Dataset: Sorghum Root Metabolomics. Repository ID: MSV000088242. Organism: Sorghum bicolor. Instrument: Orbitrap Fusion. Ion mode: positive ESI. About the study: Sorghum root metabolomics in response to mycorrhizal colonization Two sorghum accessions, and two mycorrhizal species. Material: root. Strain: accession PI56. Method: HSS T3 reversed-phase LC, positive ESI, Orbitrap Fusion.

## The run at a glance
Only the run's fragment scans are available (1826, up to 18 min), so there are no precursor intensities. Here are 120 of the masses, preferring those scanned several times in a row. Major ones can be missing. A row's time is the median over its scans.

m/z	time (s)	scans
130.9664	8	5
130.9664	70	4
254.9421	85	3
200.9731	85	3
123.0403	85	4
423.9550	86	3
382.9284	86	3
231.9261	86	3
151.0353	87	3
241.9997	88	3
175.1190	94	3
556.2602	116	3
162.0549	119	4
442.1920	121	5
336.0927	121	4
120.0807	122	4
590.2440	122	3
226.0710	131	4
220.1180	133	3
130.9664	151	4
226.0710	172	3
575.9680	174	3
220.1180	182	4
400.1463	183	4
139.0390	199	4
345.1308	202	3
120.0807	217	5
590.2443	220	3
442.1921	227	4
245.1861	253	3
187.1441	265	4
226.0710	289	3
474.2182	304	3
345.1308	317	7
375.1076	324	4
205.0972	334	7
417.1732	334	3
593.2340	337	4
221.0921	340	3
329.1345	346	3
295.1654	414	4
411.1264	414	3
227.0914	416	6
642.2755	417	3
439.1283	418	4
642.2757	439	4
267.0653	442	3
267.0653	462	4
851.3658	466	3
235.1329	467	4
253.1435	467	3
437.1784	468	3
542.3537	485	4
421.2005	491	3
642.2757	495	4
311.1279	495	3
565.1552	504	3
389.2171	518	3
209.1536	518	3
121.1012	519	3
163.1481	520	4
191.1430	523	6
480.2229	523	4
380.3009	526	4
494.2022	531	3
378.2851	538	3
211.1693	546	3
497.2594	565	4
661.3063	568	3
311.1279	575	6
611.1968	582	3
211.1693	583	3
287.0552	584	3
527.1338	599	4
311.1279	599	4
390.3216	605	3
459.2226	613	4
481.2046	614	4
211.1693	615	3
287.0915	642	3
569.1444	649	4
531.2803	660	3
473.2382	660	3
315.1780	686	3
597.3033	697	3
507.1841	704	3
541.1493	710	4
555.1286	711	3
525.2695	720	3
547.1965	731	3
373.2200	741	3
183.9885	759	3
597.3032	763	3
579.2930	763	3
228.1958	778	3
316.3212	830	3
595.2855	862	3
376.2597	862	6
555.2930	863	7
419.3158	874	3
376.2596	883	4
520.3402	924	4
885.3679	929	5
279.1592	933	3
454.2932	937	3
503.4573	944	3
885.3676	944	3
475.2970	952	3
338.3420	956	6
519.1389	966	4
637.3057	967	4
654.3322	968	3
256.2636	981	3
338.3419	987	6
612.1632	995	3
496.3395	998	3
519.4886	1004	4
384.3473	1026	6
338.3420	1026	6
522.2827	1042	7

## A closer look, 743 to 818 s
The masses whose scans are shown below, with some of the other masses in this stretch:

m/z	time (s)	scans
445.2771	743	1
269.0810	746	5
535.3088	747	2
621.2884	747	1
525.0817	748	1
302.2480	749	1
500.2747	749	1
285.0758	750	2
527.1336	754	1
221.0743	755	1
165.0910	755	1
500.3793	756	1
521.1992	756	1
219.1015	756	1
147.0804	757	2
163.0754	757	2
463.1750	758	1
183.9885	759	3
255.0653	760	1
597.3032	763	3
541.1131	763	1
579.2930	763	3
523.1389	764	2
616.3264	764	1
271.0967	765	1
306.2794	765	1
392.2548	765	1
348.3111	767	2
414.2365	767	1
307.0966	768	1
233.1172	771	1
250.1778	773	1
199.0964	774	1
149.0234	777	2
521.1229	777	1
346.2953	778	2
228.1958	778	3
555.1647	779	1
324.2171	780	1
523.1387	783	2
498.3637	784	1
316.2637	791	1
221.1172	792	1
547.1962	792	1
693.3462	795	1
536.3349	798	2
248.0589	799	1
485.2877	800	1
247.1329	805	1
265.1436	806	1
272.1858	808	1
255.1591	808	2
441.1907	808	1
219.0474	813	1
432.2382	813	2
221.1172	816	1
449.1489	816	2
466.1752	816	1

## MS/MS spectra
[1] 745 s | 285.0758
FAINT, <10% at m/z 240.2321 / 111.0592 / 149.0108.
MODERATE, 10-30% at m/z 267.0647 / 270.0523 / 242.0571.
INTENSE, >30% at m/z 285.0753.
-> C16H13O5+; most likely C16H12O5 as [M+H]+. No structure assigned.

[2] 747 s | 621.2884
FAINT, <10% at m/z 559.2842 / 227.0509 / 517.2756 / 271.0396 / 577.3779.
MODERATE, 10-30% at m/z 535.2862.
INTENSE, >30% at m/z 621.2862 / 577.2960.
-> C30H46NaO12+; most likely C30H46O12 as [M+Na]+. No structure assigned. (p = 0.95).
Peak formulas, by exact mass: 227.0509 C8H12NaO6+ | 535.2862 C27H44NaO9+ loss of C3H2O3 | 559.2842 C29H44NaO9+ loss of CH2O3 | 577.2960 C29H46NaO10+ loss of CO2 | 621.2862 C30H46NaO12+ (precursor)

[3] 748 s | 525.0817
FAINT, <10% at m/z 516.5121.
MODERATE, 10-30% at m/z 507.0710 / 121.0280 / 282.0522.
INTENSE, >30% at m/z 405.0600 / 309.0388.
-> C29H17O10+; most likely C29H16O10 as [M+H]+. No structure assigned.

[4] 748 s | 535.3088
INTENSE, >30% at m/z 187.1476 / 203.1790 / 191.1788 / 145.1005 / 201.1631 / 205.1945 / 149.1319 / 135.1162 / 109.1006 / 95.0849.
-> Formula candidates: C30H47O6S+, score 0.53. If right, neutral C30H46O6S, [M+H]+. If C30H47O6S+: assigned ions: 205.1945 C15H25+, 203.1790 C15H23+, 201.1631 C15H21+, 191.1788 C14H23+, 187.1476 C14H19+, 149.1319 C11H17+, 145.1005 C11H13+, 135.1162 C10H15+, 109.1006 C8H13+, 95.0849 C7H11+.

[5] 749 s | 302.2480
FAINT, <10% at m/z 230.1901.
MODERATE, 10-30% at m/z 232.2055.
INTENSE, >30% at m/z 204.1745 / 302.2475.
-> Composition C20H32NO+; not identified further. (p = 1.00).
Peak formulas, by exact mass: 204.1745 C14H22N+ loss of C6H10O | 230.1901 C16H24N+ loss of C4H8O | 232.2055 C16H26N+ loss of C4H6O | 302.2475 C20H32NO+ (precursor)

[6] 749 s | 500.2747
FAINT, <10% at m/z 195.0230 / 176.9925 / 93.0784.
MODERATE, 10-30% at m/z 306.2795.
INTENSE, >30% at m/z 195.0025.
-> C23H44NNaO7P+; most likely C23H44NO7P as [M+Na]+. No structure assigned. (p = 0.98).
Chance of each structure for C23H44NO7P [M+Na]+: GP-NAE 18:2, CCCCCC=CCC=CCCCCCCCC(=O)NCCOP(=O)(O)OCC(O)CO, p=24% | other, p=76%
Peak formulas, by exact mass: 195.0025 C3H9NaO6P+

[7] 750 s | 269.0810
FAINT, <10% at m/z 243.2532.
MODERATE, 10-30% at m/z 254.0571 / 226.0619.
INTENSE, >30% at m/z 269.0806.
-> C16H13O4+; most likely C16H12O4 as [M+H]+. No structure assigned. (p = 0.80).
Chance of each structure for C16H12O4 [M+H]+: Tectochrysin, COc1cc(O)c2c(=O)cc(-c3ccccc3)oc2c1, p=27% | other, p=73%
Peak formulas, by exact mass: 226.0619 C14H10O3+• | 254.0571 C15H10O4+• | 269.0806 C16H13O4+ (precursor)

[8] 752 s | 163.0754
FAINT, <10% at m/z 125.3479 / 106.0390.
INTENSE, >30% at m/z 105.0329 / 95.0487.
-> Composition C10H11O2+; not identified further. (p = 0.99).
Peak formulas, by exact mass: 95.0487 C6H7O+ loss of C4H4O | 105.0329 C7H5O+ loss of C3H6O

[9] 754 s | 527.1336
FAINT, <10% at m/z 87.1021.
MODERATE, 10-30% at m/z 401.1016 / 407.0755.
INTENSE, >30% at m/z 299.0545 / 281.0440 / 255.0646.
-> C30H23O9+; most likely C30H22O9 as [M+H]+. No structure assigned. (p = 0.91).
Chance of each structure for C30H22O9 [M+H]+: Daphnodorin A, O=C(c1c(O)cc(O)cc1O)c1c(-c2ccc(O)cc2)oc2cc(O)c3c(c12)OC(c1ccc(O)cc1)CC3, p=48% | other, p=52%
Peak formulas, by exact mass: 255.0646 C15H11O4+ | 281.0440 C16H9O5+ | 299.0545 C16H11O6+ | 407.0755 C22H15O8+

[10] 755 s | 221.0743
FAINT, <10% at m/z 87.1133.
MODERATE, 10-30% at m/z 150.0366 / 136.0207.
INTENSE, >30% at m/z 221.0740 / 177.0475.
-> Tentatively 2-(4-Morpholinyl)benzothiazole, c1ccc2sc(N3CCOCC3)nc2c1 (C11H12N2OS, [M+H]+). (p = 0.53). Class: Benzothiazoles.
Chance of each structure for C11H12N2OS [M+H]+: 2-(4-Morpholinyl)benzothiazole, c1ccc2sc(N3CCOCC3)nc2c1, p=53% | other, p=47%
Peak formulas, by exact mass: 136.0207 C7H6NS+ loss of C4H7NO | 150.0366 C8H8NS+ loss of C3H5NO | 177.0475 C9H9N2S+ loss of C2H4O | 221.0740 C11H13N2OS+ (precursor)

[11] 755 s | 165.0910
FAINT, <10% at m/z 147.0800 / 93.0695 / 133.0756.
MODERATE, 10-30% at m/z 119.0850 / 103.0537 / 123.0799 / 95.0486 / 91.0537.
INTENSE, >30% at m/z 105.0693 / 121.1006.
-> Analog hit: 6-Methylcoumarin | Cc1ccc2oc(=O)ccc2c1 | [M+H]+ | delta +4.0313 | +H4. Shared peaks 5, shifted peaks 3. Likely C10H12O2, observed as [M+H]+. Suggests four more hydrogens. The link is tentative.
Peak formulas, by exact mass: 91.0537 C7H7+ loss of C3H6O2 | 95.0486 C6H7O+ loss of C4H6O | 103.0537 C8H7+ loss of C2H6O2 | 105.0693 C8H9+ loss of C2H4O2 | 119.0850 C9H11+ loss of CH2O2 | 121.1006 C9H13+ loss of CO2

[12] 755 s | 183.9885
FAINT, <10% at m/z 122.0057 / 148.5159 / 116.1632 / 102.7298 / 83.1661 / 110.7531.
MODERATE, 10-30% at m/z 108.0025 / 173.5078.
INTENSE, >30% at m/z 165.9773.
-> Tentatively 2-hydroxysulfanyl-1,3-benzothiazole, OSc1nc2ccccc2s1 (C7H5NOS2, [M+H]+). (p = 0.58).
Chance of each structure for C7H5NOS2 [M+H]+: 2-hydroxysulfanyl-1,3-benzothiazole, OSc1nc2ccccc2s1, p=58% | other, p=42%
Peak formulas, by exact mass: 108.0025 C6H4S+• | 122.0057 C6H4NS+ loss of CH2OS | 165.9773 C7H4NS2+ loss of H2O

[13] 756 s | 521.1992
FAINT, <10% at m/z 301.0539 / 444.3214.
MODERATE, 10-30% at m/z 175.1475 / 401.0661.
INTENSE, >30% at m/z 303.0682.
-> C24H34NaO11+; most likely C24H34O11 as [M+Na]+. No structure assigned. Another ion of the same compound would help confirm this. (p = 0.82).
Peak formulas, by exact mass: 175.1475 C13H19+ | 303.0682 C10H16NaO9+

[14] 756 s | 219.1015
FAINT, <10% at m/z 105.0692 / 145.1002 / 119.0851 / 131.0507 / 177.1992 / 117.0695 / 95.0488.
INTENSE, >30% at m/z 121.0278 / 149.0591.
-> Composition C13H15O3+; not identified further. (p = 0.99).
Peak formulas, by exact mass: 95.0488 C6H7O+ | 105.0692 C8H9+ | 117.0695 C9H9+ | 119.0851 C9H11+ | 121.0278 C7H5O2+ loss of C6H10O | 145.1002 C11H13+ loss of C2H2O3 | 149.0591 C9H9O2+ loss of C4H6O

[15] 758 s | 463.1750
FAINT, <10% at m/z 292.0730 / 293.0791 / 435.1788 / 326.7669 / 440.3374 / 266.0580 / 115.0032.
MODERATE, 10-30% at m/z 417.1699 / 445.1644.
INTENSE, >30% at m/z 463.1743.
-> Neutral losses: CO to 435.1788. Formula candidates: C22H32NaO7S+, score 0.19.

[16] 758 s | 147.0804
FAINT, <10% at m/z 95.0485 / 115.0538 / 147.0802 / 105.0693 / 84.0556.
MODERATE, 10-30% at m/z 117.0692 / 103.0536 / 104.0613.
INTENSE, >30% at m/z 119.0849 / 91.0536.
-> Elutes with scan 11, and together they fit one molecule, C10H12O2, as [M+H]+ there and [M+H-H2O]+ here. Tentatively 2,4,6-trimethylbenzoic acid, Cc1cc(C)c(C(=O)O)c(C)c1 (C10H12O2, [M+H-H2O]+). (p = 0.53).
Chance of each structure for C10H12O2 [M+H-H2O]+: 2,4,6-trimethylbenzoic acid, Cc1cc(C)c(C(=O)O)c(C)c1, p=53% | other, p=47%
Peak formulas, by exact mass: 91.0536 C7H7+ loss of C3H4O | 95.0485 C6H7O+ loss of C4H4 | 103.0536 C8H7+ loss of C2H4O | 104.0613 C8H8+• | 105.0693 C8H9+ loss of C2H2O | 115.0538 C9H7+ loss of CH4O | 117.0692 C9H9+ loss of CH2O | 119.0849 C9H11+ loss of CO | 147.0802 C10H11O+ (precursor)

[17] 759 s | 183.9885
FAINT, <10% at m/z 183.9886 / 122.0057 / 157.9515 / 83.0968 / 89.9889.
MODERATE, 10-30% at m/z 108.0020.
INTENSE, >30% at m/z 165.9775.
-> Tentatively 2-hydroxysulfanyl-1,3-benzothiazole, OSc1nc2ccccc2s1 (C7H5NOS2, [M+H]+). (p = 0.56).
Chance of each structure for C7H5NOS2 [M+H]+: 2-hydroxysulfanyl-1,3-benzothiazole, OSc1nc2ccccc2s1, p=56% | other, p=44%
Peak formulas, by exact mass: 108.0020 C6H4S+• | 122.0057 C6H4NS+ loss of CH2OS | 165.9775 C7H4NS2+ loss of H2O | 183.9886 C7H6NOS2+ (precursor)

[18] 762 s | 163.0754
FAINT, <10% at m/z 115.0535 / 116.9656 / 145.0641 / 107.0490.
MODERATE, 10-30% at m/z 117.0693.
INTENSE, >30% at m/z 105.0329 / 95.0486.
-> Composition C10H11O2+; not identified further. (p = 1.00).
Peak formulas, by exact mass: 95.0486 C6H7O+ loss of C4H4O | 105.0329 C7H5O+ loss of C3H6O | 115.0535 C9H7+ loss of CH4O2 | 117.0693 C9H9+ loss of CH2O2 | 145.0641 C10H9O+ loss of H2O

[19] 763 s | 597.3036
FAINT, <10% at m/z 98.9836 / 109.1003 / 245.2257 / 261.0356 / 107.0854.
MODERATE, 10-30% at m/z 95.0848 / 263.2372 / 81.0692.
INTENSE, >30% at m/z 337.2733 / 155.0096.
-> Composition C27H50O12P+; not identified further.

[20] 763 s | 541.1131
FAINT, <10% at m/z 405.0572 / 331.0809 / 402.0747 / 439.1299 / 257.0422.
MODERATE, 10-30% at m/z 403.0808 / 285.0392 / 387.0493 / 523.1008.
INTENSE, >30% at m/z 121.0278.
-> Composition C30H21O10+; not identified further. (p = 0.92).
Peak formulas, by exact mass: 121.0278 C7H5O2+ | 523.1008 C30H19O9+ loss of H2O

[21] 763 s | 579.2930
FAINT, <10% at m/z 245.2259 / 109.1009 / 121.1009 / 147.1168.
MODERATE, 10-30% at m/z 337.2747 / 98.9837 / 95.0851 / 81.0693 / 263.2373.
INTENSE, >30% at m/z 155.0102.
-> Tentative composition C27H48O11P+. (p = 0.81).
Peak formulas, by exact mass: 81.0693 C6H9+ | 95.0851 C7H11+ | 98.9837 H4O4P+ | 109.1009 C8H13+ | 121.1009 C9H13+ | 147.1168 C11H15+ | 155.0102 C3H8O5P+ | 245.2259 C18H29+

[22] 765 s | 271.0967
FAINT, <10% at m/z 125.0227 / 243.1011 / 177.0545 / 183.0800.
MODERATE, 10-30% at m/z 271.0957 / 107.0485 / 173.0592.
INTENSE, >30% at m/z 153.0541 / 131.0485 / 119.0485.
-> C16H15O4+; most likely C16H14O4 as [M+H]+. No structure assigned. (p = 0.96).
Peak formulas, by exact mass: 107.0485 C7H7O+ | 119.0485 C8H7O+ | 131.0485 C9H7O+ | 153.0541 C8H9O3+ | 173.0592 C11H9O2+ loss of C5H6O2 | 271.0957 C16H15O4+ (precursor)

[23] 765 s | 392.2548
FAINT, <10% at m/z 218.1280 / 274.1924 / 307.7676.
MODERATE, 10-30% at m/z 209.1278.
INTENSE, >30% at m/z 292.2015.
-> C21H34N3O4+; most likely C21H33N3O4 as [M+H]+. No structure assigned. (p = 0.99).
Peak formulas, by exact mass: 209.1278 C11H17N2O2+ | 218.1280 C12H16N3O+ | 292.2015 C16H26N3O2+

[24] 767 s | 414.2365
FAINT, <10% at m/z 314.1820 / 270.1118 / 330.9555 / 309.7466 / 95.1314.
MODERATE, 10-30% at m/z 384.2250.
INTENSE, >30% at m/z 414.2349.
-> Appears at about the same time as scan 23, and together they fit one molecule, C21H33N3O4, as [M+H]+ there and [M+Na]+ here. That would make the ion C21H33N3NaO4+.
Peak formulas, by exact mass: 314.1820 C16H25N3NaO2+ | 384.2250 C20H31N3NaO3+ loss of CH2O | 414.2349 C21H33N3NaO4+ (precursor)

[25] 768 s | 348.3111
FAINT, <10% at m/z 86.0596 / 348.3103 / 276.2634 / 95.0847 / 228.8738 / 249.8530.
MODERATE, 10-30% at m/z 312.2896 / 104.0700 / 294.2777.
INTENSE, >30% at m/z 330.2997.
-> C19H42NO4+; most likely C19H41NO4 as [M+H]+. No structure assigned. (p = 0.98).
Peak formulas, by exact mass: 86.0596 C4H8NO+ | 104.0700 C4H10NO2+ | 294.2777 C19H36NO+ loss of 3 H2O | 330.2997 C19H40NO3+ loss of H2O | 348.3103 C19H42NO4+ (precursor)

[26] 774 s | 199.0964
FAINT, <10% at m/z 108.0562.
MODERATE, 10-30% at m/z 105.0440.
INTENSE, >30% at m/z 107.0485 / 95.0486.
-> C10H15O4+; most likely C10H14O4 as [M+H]+. No structure assigned. (p = 0.98).
Peak formulas, by exact mass: 95.0486 C6H7O+ | 107.0485 C7H7O+ loss of C3H8O3

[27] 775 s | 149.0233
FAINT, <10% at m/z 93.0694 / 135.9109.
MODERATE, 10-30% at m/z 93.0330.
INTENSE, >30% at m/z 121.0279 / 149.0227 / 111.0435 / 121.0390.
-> Composition C8H5O3+; not identified further. (p = 1.00).
Peak formulas, by exact mass: 93.0330 C6H5O+ loss of C2O2 | 121.0279 C7H5O2+ loss of CO | 149.0227 C8H5O3+ (precursor)

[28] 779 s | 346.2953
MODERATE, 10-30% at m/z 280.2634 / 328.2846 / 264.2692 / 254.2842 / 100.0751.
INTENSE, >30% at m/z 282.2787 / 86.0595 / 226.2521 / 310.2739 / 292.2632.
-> C19H40NO4+; most likely C19H39NO4 as [M+H]+. No structure assigned. (p = 0.96).
Chance of each structure for C19H39NO4 [M+H]+: CCCCCCCCCCCCCC(O)C1NC(CO)C(O)C1O, p=41% | 2-(hydroxymethyl)-1-tridecylpiperidine-3,4,5-triol, CCCCCCCCCCCCCN1CC(O)C(O)C(O)C1CO, p=5% | batzellaside C, CCCCCCCCCCCC(O)CC1CC(O)C(O)C(CO)N1, p=4% | CCCCCCCCCCCCC(O)C1C(O)C(O)C(CO)N1C (in silico), p=3% | other, p=47%
Peak formulas, by exact mass: 86.0595 C4H8NO+ | 100.0751 C5H10NO+ | 226.2521 C15H32N+ | 282.2787 C18H36NO+ loss of CH2O2 + H2O | 292.2632 C19H34NO+ loss of 3 H2O

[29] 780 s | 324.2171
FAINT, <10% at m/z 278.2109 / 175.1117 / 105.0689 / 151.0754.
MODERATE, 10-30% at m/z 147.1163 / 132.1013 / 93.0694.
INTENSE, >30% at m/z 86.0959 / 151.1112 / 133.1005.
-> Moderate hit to JA-L-Ile, CCC=CCC1C(=O)CCC1CC(=O)NC(C(=O)O)C(C)CC; C18H29NO4 as [M+H]+. The formula is firmer than the structure.
Peak formulas, by exact mass: 86.0959 C5H12N+ | 93.0694 C7H9+ | 105.0689 C8H9+ | 132.1013 C6H14NO2+ | 133.1005 C10H13+ | 147.1163 C11H15+ | 151.1112 C10H15O+ | 175.1117 C12H15O+ | 278.2109 C17H28NO2+ loss of CH2O2

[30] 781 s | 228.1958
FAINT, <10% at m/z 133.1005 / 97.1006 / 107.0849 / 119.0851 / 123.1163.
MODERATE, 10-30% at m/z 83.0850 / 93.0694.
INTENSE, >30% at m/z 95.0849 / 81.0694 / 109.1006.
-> Composition C13H26NO2+; not identified further. (p = 1.00).
Peak formulas, by exact mass: 81.0694 C6H9+ | 83.0850 C6H11+ | 93.0694 C7H9+ | 95.0849 C7H11+ | 97.1006 C7H13+ | 107.0849 C8H11+ | 109.1006 C8H13+ | 119.0851 C9H11+ | 123.1163 C9H15+ | 133.1005 C10H13+

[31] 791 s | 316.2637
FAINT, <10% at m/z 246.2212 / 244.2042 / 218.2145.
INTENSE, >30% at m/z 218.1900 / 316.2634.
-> Composition C21H34NO+; not identified further. (p = 0.99).
Peak formulas, by exact mass: 218.1900 C15H24N+ loss of C6H10O | 246.2212 C17H28N+ loss of C4H6O | 316.2634 C21H34NO+ (precursor)

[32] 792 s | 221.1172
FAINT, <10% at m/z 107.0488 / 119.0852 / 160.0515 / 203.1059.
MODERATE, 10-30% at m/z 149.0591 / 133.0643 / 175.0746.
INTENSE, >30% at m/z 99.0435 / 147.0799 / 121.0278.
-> Composition C13H17O3+; not identified further. (p = 1.00).
Peak formulas, by exact mass: 99.0435 C5H7O2+ | 107.0488 C7H7O+ | 119.0852 C9H11+ | 121.0278 C7H5O2+ | 133.0643 C9H9O+ loss of C4H8O2 | 147.0799 C10H11O+ loss of C3H6O2 | 149.0591 C9H9O2+ loss of C4H8O | 175.0746 C11H11O2+ loss of C2H6O | 203.1059 C13H15O2+ loss of H2O

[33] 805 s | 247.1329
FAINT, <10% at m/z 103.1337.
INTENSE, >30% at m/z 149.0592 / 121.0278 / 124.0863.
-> Composition C15H19O3+; not identified further. (p = 1.00).
Peak formulas, by exact mass: 121.0278 C7H5O2+ | 149.0592 C9H9O2+ loss of C6H10O

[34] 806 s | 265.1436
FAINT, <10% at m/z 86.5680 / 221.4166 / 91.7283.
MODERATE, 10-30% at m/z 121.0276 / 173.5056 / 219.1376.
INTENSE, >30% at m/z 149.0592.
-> C15H21O4+; most likely C15H20O4 as [M+H]+. No structure assigned. (p = 0.90).
Peak formulas, by exact mass: 121.0276 C7H5O2+ | 149.0592 C9H9O2+ | 219.1376 C14H19O2+ loss of CH2O2

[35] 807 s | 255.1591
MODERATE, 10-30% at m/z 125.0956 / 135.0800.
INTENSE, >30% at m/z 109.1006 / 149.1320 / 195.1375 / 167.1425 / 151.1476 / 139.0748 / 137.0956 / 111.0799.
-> Composition C14H23O4+; not identified further. (p = 1.00).
Peak formulas, by exact mass: 109.1006 C8H13+ | 111.0799 C7H11O+ | 125.0956 C8H13O+ | 135.0800 C9H11O+ | 137.0956 C9H13O+ | 139.0748 C8H11O2+ | 149.1320 C11H17+ | 151.1476 C11H19+ | 167.1425 C11H19O+ loss of C3H4O3 | 195.1375 C12H19O2+ loss of C2H4O2

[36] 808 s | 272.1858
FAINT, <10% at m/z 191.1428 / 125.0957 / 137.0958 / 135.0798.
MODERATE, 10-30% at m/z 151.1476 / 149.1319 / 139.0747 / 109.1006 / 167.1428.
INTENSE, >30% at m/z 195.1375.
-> C14H26NO4+; most likely C14H22O4 as [M+NH4]+. No structure assigned. (p = 0.97).
Peak formulas, by exact mass: 109.1006 C8H13+ | 125.0957 C8H13O+ | 135.0798 C9H11O+ | 137.0958 C9H13O+ | 139.0747 C8H11O2+ | 149.1319 C11H17+ | 151.1476 C11H19+ | 167.1428 C11H19O+ | 191.1428 C13H19O+ | 195.1375 C12H19O2+ loss of C2H7NO2

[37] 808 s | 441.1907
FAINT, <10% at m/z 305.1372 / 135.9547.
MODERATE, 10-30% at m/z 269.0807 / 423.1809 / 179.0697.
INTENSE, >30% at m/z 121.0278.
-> Composition C25H29O7+; not identified further. (p = 0.97).
Peak formulas, by exact mass: 121.0278 C7H5O2+ | 179.0697 C10H11O3+ | 305.1372 C17H21O5+

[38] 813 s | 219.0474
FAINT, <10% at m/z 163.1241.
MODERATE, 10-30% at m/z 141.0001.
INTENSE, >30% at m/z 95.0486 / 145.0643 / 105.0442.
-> Best structure, with high confidence: Diphenylsulfone, O=S(=O)(c1ccccc1)c1ccccc1 (C12H10O2S, [M+H]+). (p = 0.96). Class: Benzene and substituted derivatives.
Chance of each structure for C12H10O2S [M+H]+: Diphenylsulfone, O=S(=O)(c1ccccc1)c1ccccc1, p=96% | other, p=4%
Peak formulas, by exact mass: 95.0486 C6H7O+ | 141.0001 C6H5O2S+ loss of C6H6 | 145.0643 C10H9O+ loss of C2H2OS

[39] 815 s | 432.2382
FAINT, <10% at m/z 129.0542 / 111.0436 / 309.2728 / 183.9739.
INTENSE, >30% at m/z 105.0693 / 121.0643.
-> C24H34NO6+; most likely C24H30O6 as [M+NH4]+. No structure assigned. (p = 0.99).
Peak formulas, by exact mass: 105.0693 C8H9+ | 111.0436 C6H7O2+ | 121.0643 C8H9O+ | 129.0542 C6H9O3+

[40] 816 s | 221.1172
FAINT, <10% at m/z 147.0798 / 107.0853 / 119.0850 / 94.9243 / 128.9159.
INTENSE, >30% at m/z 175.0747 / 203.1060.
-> C13H17O3+; most likely C13H16O3 as [M+H]+. No structure assigned. (p = 0.96).
Peak formulas, by exact mass: 107.0853 C8H11+ | 119.0850 C9H11+ | 147.0798 C10H11O+ loss of C3H6O2 | 175.0747 C11H11O2+ loss of C2H6O | 203.1060 C13H15O2+ loss of H2O

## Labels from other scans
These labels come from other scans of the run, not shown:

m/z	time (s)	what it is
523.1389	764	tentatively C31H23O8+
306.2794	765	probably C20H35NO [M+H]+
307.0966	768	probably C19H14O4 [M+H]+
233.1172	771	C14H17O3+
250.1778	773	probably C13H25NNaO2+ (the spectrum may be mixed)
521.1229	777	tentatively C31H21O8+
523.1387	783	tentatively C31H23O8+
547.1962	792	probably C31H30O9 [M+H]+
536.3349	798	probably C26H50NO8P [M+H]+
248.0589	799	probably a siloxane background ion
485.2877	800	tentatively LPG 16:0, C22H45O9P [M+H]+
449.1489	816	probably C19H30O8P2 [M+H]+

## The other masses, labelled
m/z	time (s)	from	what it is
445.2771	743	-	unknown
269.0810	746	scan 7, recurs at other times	probably C16H12O4 [M+H]+ (perhaps background, or a peak's tail)
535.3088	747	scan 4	unknown
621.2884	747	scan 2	probably C30H46O12 [M+Na]+
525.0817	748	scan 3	probably C29H16O10 [M+H]+
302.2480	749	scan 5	C20H32NO+
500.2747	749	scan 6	probably C23H44NO7P [M+Na]+
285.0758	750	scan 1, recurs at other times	probably C16H12O5 [M+H]+ (perhaps background, or a peak's tail)
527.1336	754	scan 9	probably C30H22O9 [M+H]+
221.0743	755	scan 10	tentatively 2-(4-Morpholinyl)benzothiazole, C11H12N2OS [M+H]+, usually a lab contaminant
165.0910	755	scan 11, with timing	probably [M+H]+ of the molecule that gives 147.0804 (tentatively 2,4,6-trimethylbenzoic acid)
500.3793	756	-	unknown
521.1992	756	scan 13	probably C24H34O11 [M+Na]+
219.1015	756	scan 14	C13H15O3+
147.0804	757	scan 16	tentatively 2,4,6-trimethylbenzoic acid, C10H12O2 [M+H-H2O]+
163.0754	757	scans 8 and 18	C10H11O2+
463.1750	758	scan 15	unknown
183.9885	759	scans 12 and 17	tentatively 2-hydroxysulfanyl-1,3-benzothiazole, C7H5NOS2 [M+H]+, usually a lab contaminant
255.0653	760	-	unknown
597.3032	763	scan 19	probably C27H50O12P+
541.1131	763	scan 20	C30H21O10+
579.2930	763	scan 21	tentatively C27H48O11P+
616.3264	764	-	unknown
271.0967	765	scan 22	probably C16H14O4 [M+H]+
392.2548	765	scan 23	probably C21H33N3O4 [M+H]+
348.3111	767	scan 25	probably C19H41NO4 [M+H]+
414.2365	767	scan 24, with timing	probably [M+Na]+ of the molecule that gives 392.2548 (C21H33N3O4)
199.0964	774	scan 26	probably C10H14O4 [M+H]+
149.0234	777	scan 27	C8H5O3+
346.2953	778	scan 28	probably C19H39NO4 [M+H]+
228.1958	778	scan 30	C13H26NO2+
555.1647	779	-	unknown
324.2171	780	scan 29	tentatively JA-L-Ile or an isomer, C18H29NO4 [M+H]+
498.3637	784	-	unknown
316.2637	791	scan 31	C21H34NO+
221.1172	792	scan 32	C13H17O3+
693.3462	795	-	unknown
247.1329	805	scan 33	C15H19O3+
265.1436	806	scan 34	probably C15H20O4 [M+H]+
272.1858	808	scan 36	probably C14H22O4 [M+NH4]+
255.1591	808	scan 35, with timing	probably [M+H]+ of the molecule that gives 272.1858 (C14H22O4)
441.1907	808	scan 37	C25H29O7+
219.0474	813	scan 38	Diphenylsulfone, C12H10O2S [M+H]+, usually a lab contaminant
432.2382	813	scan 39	probably C24H30O6 [M+NH4]+
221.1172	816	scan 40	probably C13H16O3 [M+H]+
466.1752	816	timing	probably [M+NH4]+ of the molecule that gives 449.1489 (C19H30O8P2)

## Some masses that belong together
- At 757 s, 2 masses probably come from one molecule, tentatively 2,4,6-trimethylbenzoic acid (C10H12O2): 147.0804 [M+H-H2O]+ and 165.0910 [M+H]+.
- At 765 s, 2 masses probably come from one molecule, C21H33N3O4: 392.2548 [M+H]+ and 414.2365 [M+Na]+.
- At 808 s, 2 masses probably come from one molecule, C14H22O4: 272.1858 [M+NH4]+ and 255.1591 [M+H]+.
- At 816 s, 2 masses probably come from one molecule, C19H30O8P2: 449.1489 [M+H]+ and 466.1752 [M+NH4]+.